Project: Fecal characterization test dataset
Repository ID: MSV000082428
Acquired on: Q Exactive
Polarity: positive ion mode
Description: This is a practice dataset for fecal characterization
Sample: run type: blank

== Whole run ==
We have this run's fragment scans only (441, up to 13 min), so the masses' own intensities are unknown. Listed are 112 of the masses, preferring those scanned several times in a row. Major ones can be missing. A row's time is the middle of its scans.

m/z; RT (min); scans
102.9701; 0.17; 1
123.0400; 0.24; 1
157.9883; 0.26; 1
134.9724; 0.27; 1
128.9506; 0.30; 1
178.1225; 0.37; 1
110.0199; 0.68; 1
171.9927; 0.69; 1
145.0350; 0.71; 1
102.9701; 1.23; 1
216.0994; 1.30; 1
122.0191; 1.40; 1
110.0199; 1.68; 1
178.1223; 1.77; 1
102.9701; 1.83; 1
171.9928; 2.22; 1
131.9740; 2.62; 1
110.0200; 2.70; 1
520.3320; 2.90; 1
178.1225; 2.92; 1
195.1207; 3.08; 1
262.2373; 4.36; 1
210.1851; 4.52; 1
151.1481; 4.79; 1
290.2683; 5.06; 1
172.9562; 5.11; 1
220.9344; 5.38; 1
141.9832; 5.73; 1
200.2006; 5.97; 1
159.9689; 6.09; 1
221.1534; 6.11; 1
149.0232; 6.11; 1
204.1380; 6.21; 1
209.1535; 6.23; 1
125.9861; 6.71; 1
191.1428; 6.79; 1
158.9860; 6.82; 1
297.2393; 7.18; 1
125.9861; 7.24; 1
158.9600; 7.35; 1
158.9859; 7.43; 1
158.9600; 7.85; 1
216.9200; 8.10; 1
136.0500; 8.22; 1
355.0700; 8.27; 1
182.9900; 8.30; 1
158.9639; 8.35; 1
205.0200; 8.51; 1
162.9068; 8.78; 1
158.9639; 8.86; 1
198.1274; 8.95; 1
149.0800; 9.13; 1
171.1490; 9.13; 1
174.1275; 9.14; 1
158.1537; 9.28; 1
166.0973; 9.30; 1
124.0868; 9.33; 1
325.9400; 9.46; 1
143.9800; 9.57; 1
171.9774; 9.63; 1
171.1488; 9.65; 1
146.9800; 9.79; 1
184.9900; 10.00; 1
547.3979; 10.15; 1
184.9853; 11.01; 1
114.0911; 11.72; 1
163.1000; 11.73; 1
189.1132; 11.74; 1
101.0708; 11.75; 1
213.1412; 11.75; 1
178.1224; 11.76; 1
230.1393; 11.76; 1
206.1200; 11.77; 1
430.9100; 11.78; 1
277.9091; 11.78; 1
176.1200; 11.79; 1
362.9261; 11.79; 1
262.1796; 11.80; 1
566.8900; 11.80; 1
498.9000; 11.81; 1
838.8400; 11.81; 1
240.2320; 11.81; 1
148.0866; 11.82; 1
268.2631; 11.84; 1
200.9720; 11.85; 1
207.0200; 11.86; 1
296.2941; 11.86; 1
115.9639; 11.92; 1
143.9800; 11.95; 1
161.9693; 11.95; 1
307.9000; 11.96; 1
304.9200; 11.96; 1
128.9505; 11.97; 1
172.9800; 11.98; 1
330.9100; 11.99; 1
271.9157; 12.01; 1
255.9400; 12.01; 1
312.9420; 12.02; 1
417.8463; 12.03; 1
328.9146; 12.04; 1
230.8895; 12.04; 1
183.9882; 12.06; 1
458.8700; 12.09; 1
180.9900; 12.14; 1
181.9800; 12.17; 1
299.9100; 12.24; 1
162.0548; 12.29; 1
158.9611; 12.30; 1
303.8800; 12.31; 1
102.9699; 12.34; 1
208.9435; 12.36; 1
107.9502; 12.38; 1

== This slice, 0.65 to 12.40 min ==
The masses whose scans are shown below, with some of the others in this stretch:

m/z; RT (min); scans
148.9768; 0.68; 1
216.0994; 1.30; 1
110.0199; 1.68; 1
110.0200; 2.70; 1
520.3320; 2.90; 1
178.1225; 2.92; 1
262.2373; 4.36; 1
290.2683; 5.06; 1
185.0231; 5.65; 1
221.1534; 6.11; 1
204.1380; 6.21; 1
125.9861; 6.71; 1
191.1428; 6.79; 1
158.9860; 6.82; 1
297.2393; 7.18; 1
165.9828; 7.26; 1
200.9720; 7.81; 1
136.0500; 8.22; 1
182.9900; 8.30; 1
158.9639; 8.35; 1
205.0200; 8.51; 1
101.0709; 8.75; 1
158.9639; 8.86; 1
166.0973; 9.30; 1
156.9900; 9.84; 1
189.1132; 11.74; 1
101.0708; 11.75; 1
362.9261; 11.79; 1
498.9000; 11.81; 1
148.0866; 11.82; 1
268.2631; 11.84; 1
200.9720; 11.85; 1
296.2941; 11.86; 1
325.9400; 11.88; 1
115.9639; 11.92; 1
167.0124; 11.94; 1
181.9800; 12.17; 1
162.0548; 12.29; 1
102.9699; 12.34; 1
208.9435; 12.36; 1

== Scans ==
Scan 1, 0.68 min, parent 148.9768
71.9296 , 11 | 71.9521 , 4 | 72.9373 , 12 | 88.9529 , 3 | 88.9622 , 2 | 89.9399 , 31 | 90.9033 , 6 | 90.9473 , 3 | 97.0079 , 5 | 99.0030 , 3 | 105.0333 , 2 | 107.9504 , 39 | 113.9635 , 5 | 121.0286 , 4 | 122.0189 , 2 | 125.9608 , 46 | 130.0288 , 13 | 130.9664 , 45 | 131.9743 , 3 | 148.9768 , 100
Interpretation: Reads as inorganic or metal-containing ion. Estimated probability 0.80.

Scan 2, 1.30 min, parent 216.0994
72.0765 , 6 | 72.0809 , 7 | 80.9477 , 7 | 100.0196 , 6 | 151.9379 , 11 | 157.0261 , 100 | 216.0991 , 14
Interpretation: Losses from the precursor: C3H9N to 157.0261. Assigned ions: 157.0261 C8H6NaO2+, 72.0809 C4H10N+. Best ion formula, uncertain: C11H15NNaO2+. Estimated probability 0.81.

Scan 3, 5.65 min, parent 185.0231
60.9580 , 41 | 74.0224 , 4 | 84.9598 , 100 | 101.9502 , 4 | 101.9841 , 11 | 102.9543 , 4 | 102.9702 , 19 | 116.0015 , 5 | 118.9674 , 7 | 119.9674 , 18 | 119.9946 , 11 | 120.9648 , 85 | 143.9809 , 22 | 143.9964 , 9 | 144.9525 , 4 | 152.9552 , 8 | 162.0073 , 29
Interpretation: Reads as inorganic or metal-containing ion. Estimated probability 0.80.

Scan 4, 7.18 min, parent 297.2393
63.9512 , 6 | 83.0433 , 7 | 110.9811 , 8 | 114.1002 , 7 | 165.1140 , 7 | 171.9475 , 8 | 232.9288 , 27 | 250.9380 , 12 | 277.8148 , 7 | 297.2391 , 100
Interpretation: Reads as inorganic or metal-containing ion. A better scan would help confirm this. Estimated probability 0.78.

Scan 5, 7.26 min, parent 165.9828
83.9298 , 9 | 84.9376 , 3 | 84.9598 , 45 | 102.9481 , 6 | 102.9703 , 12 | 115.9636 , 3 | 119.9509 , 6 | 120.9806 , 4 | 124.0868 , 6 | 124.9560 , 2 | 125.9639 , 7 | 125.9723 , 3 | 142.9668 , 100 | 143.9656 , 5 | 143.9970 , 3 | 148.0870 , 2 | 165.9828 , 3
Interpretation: Reads as inorganic or metal-containing ion. Estimated probability 0.80.

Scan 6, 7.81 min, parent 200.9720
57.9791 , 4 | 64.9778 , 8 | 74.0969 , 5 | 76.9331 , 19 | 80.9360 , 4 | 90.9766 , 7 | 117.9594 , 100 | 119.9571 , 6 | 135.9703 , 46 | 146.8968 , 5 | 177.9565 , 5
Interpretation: Reads as inorganic or metal-containing ion. Estimated probability 0.80.

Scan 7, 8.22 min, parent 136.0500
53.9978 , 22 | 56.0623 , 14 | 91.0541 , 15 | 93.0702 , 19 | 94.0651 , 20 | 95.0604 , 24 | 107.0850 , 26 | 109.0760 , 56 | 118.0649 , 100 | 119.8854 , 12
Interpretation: Formula: undetermined. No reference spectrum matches.

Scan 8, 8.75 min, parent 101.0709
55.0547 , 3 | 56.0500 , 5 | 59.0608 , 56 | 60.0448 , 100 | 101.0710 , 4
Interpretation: Losses from the precursor: C2H2O to 59.0608. Assigned product ions: 60.0448 C2H6NO+, 59.0608 C2H7N2+, 56.0500 C3H6N+. Best ion formula, uncertain: C4H9N2O+. Estimated probability 0.69.

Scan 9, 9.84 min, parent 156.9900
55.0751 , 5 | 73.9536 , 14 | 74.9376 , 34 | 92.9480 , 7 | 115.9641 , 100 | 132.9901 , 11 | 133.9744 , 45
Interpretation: Reads as inorganic or metal-containing ion. Estimated probability 0.80.

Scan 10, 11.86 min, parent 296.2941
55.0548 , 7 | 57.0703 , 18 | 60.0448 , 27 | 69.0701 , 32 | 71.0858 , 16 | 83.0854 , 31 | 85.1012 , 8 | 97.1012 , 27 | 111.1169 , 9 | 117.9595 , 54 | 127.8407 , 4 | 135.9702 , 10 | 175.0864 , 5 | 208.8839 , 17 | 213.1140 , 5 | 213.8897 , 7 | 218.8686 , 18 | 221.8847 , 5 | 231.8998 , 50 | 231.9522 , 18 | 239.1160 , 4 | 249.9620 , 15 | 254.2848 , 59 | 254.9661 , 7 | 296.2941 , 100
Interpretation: Losses from the precursor: C2H2O to 254.2848. Best ion formula, uncertain: C19H38NO+. The call may need more than this one scan. Estimated probability 0.51.

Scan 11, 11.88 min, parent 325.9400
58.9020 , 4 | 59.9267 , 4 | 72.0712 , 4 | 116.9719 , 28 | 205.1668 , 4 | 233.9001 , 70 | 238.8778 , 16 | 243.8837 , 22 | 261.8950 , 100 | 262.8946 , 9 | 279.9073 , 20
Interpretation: Reads as inorganic or metal-containing ion. Estimated probability 0.80.

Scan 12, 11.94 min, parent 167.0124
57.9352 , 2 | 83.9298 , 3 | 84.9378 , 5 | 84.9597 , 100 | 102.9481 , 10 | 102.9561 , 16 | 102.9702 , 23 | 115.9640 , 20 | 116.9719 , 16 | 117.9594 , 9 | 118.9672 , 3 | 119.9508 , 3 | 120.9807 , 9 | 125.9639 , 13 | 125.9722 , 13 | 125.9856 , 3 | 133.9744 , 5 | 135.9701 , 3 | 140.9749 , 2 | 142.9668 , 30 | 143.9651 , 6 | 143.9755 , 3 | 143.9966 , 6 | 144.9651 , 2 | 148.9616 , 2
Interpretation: Reads as inorganic or metal-containing ion. Estimated probability 0.80.

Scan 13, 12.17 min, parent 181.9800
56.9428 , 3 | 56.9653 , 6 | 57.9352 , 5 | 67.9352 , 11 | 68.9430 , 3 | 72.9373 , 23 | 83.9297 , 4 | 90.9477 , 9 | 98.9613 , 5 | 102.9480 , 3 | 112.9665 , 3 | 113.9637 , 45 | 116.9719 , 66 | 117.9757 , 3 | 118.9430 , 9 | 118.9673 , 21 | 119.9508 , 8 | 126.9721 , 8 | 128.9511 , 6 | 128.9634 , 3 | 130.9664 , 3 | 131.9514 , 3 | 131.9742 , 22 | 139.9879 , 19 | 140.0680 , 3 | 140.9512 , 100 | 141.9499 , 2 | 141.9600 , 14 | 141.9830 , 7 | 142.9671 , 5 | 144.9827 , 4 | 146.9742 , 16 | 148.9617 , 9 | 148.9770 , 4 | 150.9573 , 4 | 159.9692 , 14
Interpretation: Reads as inorganic or metal-containing ion. Estimated probability 0.80.

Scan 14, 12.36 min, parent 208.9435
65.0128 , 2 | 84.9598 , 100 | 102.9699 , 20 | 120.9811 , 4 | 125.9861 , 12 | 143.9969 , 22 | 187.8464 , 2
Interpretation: Reads as inorganic or metal-containing ion. Estimated probability 0.80.

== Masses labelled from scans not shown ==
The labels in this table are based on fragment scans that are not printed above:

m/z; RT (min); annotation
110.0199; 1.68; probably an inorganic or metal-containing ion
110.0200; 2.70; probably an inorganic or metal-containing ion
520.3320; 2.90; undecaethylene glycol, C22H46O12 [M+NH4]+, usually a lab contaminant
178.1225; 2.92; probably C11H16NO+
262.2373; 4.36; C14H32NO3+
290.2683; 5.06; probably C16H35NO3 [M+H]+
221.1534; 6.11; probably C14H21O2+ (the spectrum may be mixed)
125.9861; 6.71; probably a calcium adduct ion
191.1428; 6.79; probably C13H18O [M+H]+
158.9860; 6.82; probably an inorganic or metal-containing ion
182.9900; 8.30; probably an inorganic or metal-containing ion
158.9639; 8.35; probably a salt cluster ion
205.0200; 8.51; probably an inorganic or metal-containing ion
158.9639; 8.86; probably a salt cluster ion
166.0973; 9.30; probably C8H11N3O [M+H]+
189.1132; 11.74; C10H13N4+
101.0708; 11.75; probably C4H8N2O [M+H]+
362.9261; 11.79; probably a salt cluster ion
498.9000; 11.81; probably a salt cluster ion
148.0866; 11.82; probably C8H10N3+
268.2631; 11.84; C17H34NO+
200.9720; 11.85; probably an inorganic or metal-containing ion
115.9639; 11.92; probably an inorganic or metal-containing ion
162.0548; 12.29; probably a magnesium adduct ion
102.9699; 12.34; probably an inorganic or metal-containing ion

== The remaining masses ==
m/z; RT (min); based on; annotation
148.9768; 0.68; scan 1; probably an inorganic or metal-containing ion
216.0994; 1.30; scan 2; tentatively C11H15NNaO2+
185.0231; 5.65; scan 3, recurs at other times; probably an inorganic or metal-containing ion (perhaps background, or a peak's tail)
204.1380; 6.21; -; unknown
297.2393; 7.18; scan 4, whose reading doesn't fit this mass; unknown
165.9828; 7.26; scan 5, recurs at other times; probably an inorganic or metal-containing ion (perhaps background, or a peak's tail)
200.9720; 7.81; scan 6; probably an inorganic or metal-containing ion
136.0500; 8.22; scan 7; unknown
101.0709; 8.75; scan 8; tentatively C4H9N2O+
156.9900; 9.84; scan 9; probably an inorganic or metal-containing ion
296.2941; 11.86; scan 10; tentatively C19H38NO+
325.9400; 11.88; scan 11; probably an inorganic or metal-containing ion
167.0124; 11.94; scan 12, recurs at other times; probably an inorganic or metal-containing ion (perhaps background, or a peak's tail)
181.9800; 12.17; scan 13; probably an inorganic or metal-containing ion
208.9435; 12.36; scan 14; probably an inorganic or metal-containing ion